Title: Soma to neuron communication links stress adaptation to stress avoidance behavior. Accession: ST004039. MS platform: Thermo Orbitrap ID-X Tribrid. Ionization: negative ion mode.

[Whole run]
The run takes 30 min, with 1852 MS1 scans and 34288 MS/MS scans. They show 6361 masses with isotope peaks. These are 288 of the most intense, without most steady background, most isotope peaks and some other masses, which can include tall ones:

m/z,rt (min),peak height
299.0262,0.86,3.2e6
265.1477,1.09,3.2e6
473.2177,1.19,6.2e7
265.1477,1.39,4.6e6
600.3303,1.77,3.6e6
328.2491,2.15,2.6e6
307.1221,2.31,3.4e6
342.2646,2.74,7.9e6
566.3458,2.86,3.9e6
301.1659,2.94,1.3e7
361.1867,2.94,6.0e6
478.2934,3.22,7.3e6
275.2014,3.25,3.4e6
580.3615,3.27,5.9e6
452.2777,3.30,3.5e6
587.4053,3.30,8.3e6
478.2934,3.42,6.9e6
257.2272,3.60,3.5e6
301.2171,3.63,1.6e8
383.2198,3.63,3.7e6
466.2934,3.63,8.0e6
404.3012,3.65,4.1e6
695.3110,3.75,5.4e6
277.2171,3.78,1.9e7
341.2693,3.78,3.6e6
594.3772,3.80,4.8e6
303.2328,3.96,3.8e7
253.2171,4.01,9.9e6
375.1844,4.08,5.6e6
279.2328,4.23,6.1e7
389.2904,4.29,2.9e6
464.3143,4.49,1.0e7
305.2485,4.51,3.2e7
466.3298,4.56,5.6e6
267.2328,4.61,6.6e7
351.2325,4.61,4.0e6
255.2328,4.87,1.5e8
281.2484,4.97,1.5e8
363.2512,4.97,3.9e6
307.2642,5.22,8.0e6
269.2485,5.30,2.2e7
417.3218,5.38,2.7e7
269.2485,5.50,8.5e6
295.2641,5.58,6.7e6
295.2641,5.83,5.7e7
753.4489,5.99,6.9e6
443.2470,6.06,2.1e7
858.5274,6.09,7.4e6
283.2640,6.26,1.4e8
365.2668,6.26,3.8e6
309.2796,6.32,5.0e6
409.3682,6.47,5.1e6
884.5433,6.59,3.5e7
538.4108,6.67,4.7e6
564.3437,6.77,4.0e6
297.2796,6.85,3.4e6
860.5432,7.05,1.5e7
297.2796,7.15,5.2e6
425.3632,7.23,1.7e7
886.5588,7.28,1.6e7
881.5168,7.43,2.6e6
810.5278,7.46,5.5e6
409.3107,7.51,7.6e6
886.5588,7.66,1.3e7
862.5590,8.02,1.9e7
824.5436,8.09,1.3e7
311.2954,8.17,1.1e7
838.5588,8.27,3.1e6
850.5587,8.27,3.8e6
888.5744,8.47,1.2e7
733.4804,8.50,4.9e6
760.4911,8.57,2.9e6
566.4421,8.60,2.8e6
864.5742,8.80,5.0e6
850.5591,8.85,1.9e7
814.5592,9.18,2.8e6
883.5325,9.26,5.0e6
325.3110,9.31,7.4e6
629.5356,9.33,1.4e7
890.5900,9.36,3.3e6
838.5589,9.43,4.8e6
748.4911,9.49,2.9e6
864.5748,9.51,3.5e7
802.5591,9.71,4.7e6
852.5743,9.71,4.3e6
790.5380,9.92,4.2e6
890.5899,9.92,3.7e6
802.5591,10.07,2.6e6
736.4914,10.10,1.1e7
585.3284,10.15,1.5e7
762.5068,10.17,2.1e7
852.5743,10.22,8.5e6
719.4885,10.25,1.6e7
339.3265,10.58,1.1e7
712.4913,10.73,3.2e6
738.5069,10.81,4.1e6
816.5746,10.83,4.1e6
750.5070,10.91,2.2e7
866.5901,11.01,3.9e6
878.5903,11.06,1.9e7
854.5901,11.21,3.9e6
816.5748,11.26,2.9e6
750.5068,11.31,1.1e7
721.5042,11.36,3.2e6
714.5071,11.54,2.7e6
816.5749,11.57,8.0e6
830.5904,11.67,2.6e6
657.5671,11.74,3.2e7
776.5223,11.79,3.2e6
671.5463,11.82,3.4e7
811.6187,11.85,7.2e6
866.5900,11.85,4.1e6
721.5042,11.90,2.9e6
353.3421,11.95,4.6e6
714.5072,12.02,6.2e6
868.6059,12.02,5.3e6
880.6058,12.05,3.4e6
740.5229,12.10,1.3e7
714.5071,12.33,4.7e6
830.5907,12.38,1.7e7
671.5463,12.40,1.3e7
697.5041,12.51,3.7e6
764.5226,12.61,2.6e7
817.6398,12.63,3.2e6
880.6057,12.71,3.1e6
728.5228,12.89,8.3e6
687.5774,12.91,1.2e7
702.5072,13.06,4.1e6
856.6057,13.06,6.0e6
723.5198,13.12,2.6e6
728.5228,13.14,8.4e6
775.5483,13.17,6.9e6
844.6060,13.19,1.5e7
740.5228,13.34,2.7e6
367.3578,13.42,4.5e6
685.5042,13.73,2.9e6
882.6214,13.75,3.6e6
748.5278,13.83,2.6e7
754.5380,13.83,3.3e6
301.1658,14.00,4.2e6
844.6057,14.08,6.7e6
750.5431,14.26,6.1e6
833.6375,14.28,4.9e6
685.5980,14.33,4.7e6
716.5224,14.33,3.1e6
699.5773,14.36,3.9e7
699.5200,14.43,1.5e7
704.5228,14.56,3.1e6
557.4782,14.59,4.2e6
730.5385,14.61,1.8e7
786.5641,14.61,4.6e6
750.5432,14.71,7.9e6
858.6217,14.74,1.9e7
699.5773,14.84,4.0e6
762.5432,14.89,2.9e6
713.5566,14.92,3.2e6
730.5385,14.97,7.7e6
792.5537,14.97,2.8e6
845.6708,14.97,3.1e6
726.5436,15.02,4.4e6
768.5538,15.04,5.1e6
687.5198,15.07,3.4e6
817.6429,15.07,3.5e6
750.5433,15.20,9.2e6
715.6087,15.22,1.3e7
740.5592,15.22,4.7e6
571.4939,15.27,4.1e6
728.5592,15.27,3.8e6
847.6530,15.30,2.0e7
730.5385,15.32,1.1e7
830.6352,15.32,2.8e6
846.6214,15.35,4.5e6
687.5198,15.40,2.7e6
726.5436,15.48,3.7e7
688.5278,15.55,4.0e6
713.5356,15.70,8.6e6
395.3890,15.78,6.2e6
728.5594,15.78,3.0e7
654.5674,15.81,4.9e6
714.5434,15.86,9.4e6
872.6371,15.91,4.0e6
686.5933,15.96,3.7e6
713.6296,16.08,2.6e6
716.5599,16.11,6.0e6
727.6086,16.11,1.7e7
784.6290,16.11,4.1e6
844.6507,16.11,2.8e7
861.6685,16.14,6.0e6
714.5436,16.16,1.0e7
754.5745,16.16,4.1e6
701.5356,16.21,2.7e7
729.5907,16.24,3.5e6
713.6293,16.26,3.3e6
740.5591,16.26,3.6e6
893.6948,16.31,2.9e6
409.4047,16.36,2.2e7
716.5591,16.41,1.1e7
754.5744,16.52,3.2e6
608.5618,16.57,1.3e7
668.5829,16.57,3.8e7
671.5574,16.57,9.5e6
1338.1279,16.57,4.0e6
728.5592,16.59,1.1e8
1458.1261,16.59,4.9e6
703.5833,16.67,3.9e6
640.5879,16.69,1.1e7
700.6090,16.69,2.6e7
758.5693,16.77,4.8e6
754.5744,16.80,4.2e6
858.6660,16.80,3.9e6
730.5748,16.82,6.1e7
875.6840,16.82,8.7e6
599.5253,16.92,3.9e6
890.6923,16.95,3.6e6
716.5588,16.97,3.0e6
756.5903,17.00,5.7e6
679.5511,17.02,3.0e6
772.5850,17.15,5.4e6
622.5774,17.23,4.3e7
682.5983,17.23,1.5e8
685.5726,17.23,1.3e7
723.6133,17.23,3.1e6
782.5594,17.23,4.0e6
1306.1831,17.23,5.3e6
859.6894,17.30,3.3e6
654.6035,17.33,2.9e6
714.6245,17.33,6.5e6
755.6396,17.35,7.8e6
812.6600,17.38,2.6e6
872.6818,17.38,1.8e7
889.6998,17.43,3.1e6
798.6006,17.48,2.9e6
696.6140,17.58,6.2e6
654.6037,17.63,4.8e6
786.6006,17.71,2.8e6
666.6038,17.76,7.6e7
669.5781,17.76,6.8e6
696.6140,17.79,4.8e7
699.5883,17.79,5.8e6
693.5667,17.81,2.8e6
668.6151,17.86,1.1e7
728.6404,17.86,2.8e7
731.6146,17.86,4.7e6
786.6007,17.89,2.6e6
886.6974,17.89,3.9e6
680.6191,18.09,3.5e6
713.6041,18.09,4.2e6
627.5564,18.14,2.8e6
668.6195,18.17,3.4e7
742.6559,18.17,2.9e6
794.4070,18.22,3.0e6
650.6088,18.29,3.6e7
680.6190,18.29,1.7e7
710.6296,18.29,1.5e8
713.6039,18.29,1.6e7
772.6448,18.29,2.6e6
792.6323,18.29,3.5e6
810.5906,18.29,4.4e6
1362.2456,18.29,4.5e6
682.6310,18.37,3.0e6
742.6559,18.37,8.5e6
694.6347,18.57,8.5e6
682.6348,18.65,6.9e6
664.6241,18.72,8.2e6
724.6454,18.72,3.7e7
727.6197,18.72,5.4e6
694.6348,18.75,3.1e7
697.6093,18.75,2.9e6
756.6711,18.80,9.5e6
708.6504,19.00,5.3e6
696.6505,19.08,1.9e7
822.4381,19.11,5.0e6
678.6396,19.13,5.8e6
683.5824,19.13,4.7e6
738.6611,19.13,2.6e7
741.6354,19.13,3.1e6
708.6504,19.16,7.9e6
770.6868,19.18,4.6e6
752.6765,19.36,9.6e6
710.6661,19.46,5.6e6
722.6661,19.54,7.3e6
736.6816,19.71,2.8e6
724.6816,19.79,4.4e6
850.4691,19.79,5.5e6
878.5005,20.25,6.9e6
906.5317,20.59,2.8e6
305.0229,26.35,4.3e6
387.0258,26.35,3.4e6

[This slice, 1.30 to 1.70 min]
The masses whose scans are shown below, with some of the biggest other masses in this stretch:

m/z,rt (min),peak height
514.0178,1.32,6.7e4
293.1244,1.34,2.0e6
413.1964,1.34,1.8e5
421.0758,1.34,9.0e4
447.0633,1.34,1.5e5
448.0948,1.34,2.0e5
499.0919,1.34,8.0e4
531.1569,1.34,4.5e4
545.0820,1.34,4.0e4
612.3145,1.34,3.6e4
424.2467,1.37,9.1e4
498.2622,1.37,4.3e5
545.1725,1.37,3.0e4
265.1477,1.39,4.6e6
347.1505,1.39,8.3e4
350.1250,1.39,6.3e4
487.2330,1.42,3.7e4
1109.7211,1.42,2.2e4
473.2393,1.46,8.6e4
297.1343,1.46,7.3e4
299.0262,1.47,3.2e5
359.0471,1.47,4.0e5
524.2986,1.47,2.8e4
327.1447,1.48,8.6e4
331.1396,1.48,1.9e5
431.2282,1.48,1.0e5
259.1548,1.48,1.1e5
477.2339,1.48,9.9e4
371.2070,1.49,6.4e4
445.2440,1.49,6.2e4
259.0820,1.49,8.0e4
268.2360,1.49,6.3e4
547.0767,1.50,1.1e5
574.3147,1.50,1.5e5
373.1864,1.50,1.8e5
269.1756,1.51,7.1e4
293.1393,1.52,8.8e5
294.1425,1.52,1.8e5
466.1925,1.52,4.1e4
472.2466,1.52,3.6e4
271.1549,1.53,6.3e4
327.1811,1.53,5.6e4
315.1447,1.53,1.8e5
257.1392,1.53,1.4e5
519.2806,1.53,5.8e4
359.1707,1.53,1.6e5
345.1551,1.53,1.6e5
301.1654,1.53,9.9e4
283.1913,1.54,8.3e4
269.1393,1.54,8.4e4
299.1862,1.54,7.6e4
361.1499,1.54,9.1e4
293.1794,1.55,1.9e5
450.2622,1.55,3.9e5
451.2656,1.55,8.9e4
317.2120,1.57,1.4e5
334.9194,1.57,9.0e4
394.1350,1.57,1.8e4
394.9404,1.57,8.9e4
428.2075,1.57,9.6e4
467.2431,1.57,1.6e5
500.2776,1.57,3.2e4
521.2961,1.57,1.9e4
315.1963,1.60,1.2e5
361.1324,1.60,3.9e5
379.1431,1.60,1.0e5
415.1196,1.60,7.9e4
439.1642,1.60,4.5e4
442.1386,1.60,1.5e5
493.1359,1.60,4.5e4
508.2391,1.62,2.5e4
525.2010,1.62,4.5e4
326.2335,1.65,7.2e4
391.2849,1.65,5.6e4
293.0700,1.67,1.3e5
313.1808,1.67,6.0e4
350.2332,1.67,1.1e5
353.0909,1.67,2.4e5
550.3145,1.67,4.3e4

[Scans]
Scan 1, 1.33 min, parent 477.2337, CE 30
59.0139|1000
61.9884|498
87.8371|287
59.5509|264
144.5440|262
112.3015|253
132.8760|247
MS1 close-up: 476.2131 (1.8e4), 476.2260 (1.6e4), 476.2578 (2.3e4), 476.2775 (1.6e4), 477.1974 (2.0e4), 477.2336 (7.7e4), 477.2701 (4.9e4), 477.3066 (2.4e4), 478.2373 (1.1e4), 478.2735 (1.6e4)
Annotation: Ion formula probably C22H37O11-. A better scan would help confirm this. Some main peaks are unassigned, so the spectrum may be mixed. The spectrum may be mixed.

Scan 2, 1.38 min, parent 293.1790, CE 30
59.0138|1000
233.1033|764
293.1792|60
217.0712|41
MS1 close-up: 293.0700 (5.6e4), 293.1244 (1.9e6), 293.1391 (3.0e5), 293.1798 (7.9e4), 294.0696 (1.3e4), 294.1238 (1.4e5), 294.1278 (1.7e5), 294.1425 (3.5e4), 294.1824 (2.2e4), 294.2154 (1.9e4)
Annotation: Reads as magnesium adduct ion (MgC16H29OS-). Confidence 0.56. The spectrum may be mixed.

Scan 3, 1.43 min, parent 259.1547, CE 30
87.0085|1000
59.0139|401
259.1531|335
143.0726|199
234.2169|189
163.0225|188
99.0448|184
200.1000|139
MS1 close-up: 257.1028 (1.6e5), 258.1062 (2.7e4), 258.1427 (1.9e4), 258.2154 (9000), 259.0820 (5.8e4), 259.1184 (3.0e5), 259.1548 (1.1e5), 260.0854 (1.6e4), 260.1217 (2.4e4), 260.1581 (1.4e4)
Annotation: The ion is C13H23O5-. Confidence 0.99.
Fragment ions: 259.1531: precursor; 99.0448: C5H7O2-; 87.0085: C3H3O3-; 59.0139: C2H3O2-

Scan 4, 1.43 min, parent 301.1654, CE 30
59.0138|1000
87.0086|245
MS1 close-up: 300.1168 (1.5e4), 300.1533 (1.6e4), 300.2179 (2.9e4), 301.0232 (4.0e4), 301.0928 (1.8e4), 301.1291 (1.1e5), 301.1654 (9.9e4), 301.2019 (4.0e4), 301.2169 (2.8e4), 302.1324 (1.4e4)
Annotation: The ion is C15H25O6-. Confidence 1.00.
Fragment ions: 87.0086: C3H3O3-; 59.0138: C2H3O2-

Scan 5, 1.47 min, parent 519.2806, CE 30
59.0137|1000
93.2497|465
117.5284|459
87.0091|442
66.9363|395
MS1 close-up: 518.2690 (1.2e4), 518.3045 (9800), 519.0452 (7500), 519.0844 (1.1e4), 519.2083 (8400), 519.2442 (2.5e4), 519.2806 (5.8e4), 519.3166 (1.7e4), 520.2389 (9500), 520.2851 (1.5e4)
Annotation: Ion formula probably C25H43O11-. This ion alone may not settle the call. Confidence 0.52. The spectrum may be mixed.
Fragment ions: 87.0091: C3H3O3-; 59.0137: C2H3O2-

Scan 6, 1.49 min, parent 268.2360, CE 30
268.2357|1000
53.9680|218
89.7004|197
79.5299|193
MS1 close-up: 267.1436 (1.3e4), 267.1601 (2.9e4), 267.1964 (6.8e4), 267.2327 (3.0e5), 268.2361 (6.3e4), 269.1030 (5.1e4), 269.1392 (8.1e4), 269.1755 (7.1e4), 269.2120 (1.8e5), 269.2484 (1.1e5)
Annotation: Ion formula probably C17H31O2-. The selected precursor is its M+1 isotope peak.

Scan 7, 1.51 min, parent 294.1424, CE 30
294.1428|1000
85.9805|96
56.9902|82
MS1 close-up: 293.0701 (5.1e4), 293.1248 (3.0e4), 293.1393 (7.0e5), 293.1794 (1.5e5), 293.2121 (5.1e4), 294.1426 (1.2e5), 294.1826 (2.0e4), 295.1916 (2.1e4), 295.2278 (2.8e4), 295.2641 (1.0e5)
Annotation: The ion is C16H21O5-. The selected precursor is its M+1 isotope peak.

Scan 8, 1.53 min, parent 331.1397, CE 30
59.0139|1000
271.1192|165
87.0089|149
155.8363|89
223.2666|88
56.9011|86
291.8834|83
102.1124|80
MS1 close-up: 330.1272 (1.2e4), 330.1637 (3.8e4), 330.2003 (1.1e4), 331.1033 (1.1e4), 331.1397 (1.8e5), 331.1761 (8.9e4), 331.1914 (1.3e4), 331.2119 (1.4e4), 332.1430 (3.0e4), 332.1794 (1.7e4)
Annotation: The ion is C15H23O8-. Confidence 0.99.
Fragment ions: 271.1192: C13H19O6-; 87.0089: C3H3O3-; 59.0139: C2H3O2-

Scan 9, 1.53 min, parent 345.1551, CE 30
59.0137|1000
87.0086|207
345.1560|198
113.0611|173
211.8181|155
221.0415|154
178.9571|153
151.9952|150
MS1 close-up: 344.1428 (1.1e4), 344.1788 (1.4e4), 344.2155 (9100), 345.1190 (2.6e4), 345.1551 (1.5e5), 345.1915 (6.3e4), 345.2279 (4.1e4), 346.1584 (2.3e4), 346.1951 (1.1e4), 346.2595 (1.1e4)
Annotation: The ion is C16H25O8-. Confidence 0.97.
Fragment ions: 345.1560: precursor; 113.0611: C6H9O2-; 87.0086: C3H3O3-; 59.0137: C2H3O2-

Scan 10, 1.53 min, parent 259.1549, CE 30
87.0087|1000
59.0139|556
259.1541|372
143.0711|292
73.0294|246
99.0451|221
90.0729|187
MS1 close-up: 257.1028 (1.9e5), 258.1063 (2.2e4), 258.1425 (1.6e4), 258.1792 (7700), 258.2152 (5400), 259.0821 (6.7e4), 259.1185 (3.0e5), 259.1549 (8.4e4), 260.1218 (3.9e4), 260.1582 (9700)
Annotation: The ion is C13H23O5-. Confidence 1.00.
Fragment ions: 259.1541: precursor; 143.0711: C7H11O3-; 99.0451: C5H7O2-; 87.0087: C3H3O3-; 73.0294: C3H5O2-; 59.0139: C2H3O2-

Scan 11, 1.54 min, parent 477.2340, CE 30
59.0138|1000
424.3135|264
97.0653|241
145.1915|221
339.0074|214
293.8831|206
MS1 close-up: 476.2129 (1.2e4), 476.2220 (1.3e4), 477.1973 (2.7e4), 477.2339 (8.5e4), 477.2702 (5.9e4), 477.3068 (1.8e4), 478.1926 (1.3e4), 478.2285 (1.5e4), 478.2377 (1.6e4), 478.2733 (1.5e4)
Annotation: The ion is C22H37O11-. A better scan would help confirm this. Confidence 0.94. The spectrum may be mixed.
Fragment ions: 97.0653: C6H9O-; 59.0138: C2H3O2-

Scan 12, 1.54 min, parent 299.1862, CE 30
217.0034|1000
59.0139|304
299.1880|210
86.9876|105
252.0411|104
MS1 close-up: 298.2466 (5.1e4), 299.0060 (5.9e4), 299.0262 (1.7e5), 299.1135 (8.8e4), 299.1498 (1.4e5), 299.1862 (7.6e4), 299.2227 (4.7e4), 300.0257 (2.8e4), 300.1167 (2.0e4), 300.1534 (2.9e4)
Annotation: Ion formula probably C16H27O5-. This ion alone may not settle the call. The spectrum may be mixed.

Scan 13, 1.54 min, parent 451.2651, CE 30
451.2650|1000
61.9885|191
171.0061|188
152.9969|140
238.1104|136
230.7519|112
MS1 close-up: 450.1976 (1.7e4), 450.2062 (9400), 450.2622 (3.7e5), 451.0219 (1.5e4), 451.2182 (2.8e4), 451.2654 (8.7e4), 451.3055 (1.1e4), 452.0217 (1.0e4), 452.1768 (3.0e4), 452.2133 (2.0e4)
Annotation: Ion formula probably C21H41NO7P-. The selected precursor is its M+1 isotope peak.

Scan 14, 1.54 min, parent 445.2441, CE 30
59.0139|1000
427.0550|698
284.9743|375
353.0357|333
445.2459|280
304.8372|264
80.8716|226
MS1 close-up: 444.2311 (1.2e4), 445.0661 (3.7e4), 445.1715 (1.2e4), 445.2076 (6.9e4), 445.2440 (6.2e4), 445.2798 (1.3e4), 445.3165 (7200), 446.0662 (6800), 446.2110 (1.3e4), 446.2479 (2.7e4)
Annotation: Ion formula probably C22H37O9-. This ion alone may not settle the call. Some main peaks are unassigned, so the spectrum may be mixed. The spectrum may be mixed.

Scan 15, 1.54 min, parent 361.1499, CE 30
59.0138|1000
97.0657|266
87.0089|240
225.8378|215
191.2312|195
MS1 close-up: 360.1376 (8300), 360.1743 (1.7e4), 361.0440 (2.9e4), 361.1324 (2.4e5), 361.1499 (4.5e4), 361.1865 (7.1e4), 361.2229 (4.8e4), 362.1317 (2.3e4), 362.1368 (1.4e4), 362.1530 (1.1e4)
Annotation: Ion formula probably C16H25O9-. Confidence 0.80. The spectrum may be mixed.
Fragment ions: 97.0657: C6H9O-; 87.0089: C3H3O3-; 59.0138: C2H3O2-

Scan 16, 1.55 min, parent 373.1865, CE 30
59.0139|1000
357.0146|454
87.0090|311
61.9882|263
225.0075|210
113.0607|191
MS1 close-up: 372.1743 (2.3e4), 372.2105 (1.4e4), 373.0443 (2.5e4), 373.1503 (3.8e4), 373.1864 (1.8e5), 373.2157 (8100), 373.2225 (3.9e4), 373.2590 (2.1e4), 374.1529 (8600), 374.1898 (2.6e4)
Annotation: The ion is C18H29O8-. A better scan would help confirm this. Confidence 0.91.
Fragment ions: 113.0607: C6H9O2-; 87.0090: C3H3O3-; 59.0139: C2H3O2-

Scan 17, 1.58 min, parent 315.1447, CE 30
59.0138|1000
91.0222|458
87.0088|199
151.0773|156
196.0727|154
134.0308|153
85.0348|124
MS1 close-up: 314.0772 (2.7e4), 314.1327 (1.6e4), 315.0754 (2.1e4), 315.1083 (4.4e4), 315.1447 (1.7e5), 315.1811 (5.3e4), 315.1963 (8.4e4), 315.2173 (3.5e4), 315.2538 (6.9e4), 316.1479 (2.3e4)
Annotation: Ion formula probably C15H23O7-. A better scan would help confirm this. Confidence 0.77. The spectrum may be mixed.
Fragment ions: 151.0773: C9H11O2-; 87.0088: C3H3O3-; 59.0138: C2H3O2-

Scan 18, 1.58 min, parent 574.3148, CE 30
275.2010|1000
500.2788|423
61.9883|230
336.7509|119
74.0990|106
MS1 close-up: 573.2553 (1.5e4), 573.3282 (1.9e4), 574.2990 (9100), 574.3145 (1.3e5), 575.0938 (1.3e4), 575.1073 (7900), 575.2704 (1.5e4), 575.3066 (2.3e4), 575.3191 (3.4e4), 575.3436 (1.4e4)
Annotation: Ion formula probably C28H49NO9P-. Confidence 0.65.
Fragment ions: 500.2788: C25H43NO7P-; 275.2010: C18H27O2-

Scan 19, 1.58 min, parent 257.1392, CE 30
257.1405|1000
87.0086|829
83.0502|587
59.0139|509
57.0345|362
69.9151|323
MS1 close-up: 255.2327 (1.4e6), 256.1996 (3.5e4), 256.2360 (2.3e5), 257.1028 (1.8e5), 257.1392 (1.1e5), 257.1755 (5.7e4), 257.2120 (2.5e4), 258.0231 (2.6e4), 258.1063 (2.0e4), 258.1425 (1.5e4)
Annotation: The ion is C13H21O5-. Confidence 0.98.
Fragment ions: 257.1405: precursor; 87.0086: C3H3O3-; 83.0502: C5H7O-; 59.0139: C2H3O2-; 57.0345: C3H5O-

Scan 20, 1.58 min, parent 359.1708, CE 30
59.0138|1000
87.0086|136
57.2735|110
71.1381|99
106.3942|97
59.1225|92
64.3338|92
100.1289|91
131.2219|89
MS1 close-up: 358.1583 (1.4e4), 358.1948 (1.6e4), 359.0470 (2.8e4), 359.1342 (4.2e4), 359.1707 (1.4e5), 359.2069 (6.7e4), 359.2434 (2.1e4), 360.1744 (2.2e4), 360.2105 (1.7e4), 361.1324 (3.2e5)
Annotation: The ion is C17H27O8-. Confidence 0.92. The spectrum may be mixed.
Fragment ions: 87.0086: C3H3O3-; 59.0138: C2H3O2-

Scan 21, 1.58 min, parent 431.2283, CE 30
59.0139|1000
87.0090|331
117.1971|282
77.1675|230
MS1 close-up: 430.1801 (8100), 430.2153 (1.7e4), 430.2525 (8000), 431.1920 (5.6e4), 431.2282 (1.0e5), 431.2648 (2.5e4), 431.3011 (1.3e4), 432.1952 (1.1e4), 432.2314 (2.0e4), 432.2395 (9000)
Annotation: Ion formula probably C21H35O9-. Confidence 0.57.
Fragment ions: 87.0090: C3H3O3-; 59.0139: C2H3O2-

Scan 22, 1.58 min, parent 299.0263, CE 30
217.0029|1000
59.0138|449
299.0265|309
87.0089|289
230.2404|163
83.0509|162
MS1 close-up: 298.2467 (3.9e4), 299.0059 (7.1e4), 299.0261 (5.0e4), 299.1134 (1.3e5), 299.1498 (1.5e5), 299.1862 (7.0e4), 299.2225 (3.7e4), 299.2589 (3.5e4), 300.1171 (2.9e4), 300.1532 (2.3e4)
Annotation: Formula: undetermined. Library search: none. The spectrum may be mixed.

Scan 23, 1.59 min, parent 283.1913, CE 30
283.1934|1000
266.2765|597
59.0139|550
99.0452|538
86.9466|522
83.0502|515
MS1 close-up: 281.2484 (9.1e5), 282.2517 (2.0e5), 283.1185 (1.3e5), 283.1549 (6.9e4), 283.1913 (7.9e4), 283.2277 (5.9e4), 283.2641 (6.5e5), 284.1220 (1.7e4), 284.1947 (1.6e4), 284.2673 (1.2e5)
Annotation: Ion formula probably C16H27O4-. Confidence 0.69. The spectrum may be mixed.
Fragment ions: 283.1934: precursor; 99.0452: C5H7O2-; 83.0502: C5H7O-; 59.0139: C2H3O2-

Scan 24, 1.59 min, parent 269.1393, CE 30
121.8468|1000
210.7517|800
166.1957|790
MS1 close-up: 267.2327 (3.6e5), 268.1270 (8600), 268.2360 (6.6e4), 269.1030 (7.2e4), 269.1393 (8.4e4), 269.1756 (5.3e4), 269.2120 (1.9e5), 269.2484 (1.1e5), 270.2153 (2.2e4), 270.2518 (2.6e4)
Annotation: Ion formula probably C14H21O5-. A better scan would help confirm this. The spectrum may be mixed.

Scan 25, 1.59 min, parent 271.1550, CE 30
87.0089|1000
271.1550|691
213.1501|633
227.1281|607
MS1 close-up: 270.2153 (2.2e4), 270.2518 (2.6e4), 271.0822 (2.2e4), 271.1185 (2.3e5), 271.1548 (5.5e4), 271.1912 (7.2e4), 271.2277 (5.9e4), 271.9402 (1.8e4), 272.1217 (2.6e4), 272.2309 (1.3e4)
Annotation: Ion formula probably C14H23O5-. Confidence 0.84. The spectrum may be mixed.
Fragment ions: 271.1550: precursor; 227.1281: C12H19O4-; 213.1501: C12H21O3-; 87.0089: C3H3O3-

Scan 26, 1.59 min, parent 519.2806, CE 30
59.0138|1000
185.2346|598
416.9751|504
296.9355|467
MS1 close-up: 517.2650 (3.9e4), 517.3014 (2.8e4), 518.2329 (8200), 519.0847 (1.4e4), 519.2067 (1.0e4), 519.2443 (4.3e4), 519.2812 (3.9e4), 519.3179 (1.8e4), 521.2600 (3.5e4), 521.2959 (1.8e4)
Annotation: Ion formula probably C25H43O11-. This ion alone may not settle the call. Some main peaks are unassigned, so the spectrum may be mixed. The spectrum may be mixed.

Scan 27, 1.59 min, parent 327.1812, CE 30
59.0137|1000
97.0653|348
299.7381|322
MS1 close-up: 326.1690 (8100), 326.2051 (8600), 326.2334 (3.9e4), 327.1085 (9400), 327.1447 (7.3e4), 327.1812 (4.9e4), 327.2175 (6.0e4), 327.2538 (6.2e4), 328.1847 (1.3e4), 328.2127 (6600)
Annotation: Ion formula probably C17H27O6-. Confidence 0.85. The spectrum may be mixed.
Fragment ions: 97.0653: C6H9O-; 59.0137: C2H3O2-

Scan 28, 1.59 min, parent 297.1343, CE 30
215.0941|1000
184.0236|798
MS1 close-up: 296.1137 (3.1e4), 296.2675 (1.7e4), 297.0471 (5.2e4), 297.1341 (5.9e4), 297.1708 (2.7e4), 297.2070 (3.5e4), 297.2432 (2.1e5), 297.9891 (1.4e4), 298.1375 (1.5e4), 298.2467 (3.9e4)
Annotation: Ion formula probably C15H21O6-. A better scan would help confirm this. The spectrum may be mixed.

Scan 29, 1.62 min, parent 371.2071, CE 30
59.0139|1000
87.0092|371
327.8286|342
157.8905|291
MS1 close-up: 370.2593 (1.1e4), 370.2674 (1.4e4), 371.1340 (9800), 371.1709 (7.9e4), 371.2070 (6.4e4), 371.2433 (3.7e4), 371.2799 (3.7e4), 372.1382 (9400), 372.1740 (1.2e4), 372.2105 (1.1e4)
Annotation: The ion is C19H31O7-. Confidence 0.96.
Fragment ions: 87.0092: C3H3O3-; 59.0139: C2H3O2-

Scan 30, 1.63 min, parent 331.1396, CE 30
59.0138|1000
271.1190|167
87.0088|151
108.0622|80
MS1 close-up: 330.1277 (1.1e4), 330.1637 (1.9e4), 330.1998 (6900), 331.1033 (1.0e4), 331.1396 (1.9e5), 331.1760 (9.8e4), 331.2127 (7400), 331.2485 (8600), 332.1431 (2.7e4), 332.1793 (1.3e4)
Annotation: The ion is C15H23O8-. Confidence 0.99.
Fragment ions: 271.1190: C13H19O6-; 87.0088: C3H3O3-; 59.0138: C2H3O2-

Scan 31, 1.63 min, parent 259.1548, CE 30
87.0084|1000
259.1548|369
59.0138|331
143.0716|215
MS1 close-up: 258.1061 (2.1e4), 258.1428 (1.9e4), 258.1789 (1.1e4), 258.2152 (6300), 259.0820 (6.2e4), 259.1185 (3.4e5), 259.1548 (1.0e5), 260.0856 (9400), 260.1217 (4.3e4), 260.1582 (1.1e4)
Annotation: The ion is C13H23O5-. Confidence 0.99.
Fragment ions: 259.1548: precursor; 143.0716: C7H11O3-; 87.0084: C3H3O3-; 59.0138: C2H3O2-

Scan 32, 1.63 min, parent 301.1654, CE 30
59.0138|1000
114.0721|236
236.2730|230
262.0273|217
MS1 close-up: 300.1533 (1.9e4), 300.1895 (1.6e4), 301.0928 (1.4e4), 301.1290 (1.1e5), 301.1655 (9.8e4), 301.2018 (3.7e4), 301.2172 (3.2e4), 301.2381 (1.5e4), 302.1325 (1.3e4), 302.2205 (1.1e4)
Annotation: The ion is C15H25O6-. Confidence 0.91.
Fragment ions: 59.0138: C2H3O2-

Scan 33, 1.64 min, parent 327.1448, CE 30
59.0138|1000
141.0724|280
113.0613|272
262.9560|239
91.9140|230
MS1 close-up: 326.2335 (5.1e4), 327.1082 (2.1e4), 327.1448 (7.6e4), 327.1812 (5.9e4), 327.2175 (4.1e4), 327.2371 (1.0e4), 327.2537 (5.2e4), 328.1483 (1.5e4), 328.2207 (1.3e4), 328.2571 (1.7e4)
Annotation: Ion formula probably C16H23O7-. Confidence 0.72. The spectrum may be mixed.
Fragment ions: 113.0613: C6H9O2-; 59.0138: C2H3O2-

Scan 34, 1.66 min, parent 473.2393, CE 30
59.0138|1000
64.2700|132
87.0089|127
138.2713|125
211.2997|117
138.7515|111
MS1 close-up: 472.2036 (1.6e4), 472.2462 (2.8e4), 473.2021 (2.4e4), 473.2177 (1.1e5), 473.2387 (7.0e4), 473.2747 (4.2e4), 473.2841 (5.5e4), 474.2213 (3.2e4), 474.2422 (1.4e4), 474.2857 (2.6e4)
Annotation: Ion formula probably C23H37O10-. This ion alone may not settle the call. Confidence 0.79. The spectrum may be mixed.
Fragment ions: 87.0089: C3H3O3-; 59.0138: C2H3O2-

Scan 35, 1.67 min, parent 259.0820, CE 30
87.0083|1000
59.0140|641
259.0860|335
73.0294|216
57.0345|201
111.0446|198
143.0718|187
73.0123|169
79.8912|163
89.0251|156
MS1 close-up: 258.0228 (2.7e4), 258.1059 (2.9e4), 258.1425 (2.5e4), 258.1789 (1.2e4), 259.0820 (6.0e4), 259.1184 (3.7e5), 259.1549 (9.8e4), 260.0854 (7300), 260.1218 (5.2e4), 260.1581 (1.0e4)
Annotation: The ion is C11H15O7-. Confidence 0.99.
Fragment ions: 143.0718: C7H11O3-; 111.0446: C6H7O2-; 89.0251: C3H5O3-; 87.0083: C3H3O3-; 73.0294: C3H5O2-; 59.0140: C2H3O2-; 57.0345: C3H5O-

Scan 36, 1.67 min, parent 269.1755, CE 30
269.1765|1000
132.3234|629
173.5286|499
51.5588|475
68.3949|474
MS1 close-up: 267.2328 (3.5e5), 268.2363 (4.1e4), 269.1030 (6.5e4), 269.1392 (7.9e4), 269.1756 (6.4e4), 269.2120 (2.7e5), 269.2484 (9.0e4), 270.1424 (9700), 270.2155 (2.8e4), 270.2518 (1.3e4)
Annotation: The ion is C15H25O4-. A better scan would help confirm this. The spectrum may be mixed.

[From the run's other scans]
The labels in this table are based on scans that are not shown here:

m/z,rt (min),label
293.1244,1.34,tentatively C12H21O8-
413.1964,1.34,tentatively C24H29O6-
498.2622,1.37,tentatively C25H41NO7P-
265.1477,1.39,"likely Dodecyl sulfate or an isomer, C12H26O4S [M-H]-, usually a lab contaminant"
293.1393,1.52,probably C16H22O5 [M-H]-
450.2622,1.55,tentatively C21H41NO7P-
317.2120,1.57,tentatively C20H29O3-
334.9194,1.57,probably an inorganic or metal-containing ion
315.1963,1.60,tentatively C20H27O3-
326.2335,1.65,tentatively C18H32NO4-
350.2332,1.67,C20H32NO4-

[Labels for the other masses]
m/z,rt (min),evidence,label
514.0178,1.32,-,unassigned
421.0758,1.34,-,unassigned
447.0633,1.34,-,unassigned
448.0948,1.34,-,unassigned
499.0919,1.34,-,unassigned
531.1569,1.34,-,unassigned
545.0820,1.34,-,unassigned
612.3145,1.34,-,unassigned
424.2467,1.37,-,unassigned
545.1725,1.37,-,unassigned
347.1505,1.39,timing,"probably [M-H+CH3COONa]- of the molecule that gives 265.1477 (likely Dodecyl sulfate or an isomer), usually a lab contaminant"
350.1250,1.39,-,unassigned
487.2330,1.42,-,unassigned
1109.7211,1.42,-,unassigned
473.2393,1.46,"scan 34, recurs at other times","tentatively C23H37O10- (the spectrum may be mixed) (perhaps background, or a peak's tail)"
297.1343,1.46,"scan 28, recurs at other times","tentatively C15H21O6- (the spectrum may be mixed) (perhaps background, or a peak's tail)"
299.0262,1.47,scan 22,unassigned
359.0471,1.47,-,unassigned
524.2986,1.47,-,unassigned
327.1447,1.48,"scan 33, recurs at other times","tentatively C16H23O7- (the spectrum may be mixed) (perhaps background, or a peak's tail)"
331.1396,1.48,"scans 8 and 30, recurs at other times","C15H23O8- (perhaps background, or a peak's tail)"
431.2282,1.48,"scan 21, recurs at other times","tentatively C21H35O9- (perhaps background, or a peak's tail)"
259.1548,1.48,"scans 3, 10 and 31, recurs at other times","C13H23O5- (perhaps background, or a peak's tail)"
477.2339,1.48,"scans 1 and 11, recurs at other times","tentatively C22H37O11- (the spectrum may be mixed) (perhaps background, or a peak's tail)"
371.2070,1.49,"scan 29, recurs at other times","C19H31O7- (perhaps background, or a peak's tail)"
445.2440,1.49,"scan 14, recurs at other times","tentatively C22H37O9- (the spectrum may be mixed) (perhaps background, or a peak's tail)"
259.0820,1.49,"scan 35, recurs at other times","C11H15O7- (perhaps background, or a peak's tail)"
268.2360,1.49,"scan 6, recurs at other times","perhaps an isotope peak of C17H31O2- (perhaps background, or a peak's tail)"
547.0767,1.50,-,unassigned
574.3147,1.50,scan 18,tentatively C28H49NO9P-
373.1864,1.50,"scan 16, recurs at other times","probably C18H29O8- (perhaps background, or a peak's tail)"
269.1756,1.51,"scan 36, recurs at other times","probably C15H25O4- (the spectrum may be mixed) (perhaps background, or a peak's tail)"
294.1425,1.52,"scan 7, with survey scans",probably an isotope peak of 293.1393
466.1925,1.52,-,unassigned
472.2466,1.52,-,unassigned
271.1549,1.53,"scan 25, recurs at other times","tentatively C14H23O5- (the spectrum may be mixed) (perhaps background, or a peak's tail)"
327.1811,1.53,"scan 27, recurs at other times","tentatively C17H27O6- (the spectrum may be mixed) (perhaps background, or a peak's tail)"
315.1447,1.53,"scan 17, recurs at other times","tentatively C15H23O7- (the spectrum may be mixed) (perhaps background, or a peak's tail)"
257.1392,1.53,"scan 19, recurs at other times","C13H21O5- (perhaps background, or a peak's tail)"
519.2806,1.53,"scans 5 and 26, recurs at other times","tentatively C25H43O11- (the spectrum may be mixed) (perhaps background, or a peak's tail)"
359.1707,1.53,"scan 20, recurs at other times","C17H27O8- (the spectrum may be mixed) (perhaps background, or a peak's tail)"
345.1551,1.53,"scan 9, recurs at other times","C16H25O8- (perhaps background, or a peak's tail)"
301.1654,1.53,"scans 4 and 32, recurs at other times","C15H25O6- (perhaps background, or a peak's tail)"
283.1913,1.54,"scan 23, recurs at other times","tentatively C16H27O4- (the spectrum may be mixed) (perhaps background, or a peak's tail)"
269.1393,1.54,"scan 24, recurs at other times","tentatively C14H21O5- (the spectrum may be mixed) (perhaps background, or a peak's tail)"
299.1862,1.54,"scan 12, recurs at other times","tentatively C16H27O5- (the spectrum may be mixed) (perhaps background, or a peak's tail)"
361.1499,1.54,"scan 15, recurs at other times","tentatively C16H25O9- (the spectrum may be mixed) (perhaps background, or a peak's tail)"
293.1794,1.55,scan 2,probably a magnesium adduct ion
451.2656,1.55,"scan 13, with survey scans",probably an isotope peak of 450.2622
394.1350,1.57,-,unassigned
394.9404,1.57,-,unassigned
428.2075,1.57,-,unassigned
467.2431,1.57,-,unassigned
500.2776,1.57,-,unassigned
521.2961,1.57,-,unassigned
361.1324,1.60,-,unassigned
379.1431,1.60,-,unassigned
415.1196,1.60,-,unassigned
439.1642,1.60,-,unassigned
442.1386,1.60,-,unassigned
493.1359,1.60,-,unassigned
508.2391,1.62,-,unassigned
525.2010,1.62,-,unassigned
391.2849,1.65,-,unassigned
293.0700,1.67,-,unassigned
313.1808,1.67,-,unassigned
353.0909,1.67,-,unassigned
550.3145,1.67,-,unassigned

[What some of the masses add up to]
- At 1.39 min, 2 masses probably come from one molecule, likely Dodecyl sulfate or an isomer (C12H26O4S), usually a lab contaminant: 265.1477 [M-H]- and 347.1505 [M-H+CH3COONa]-.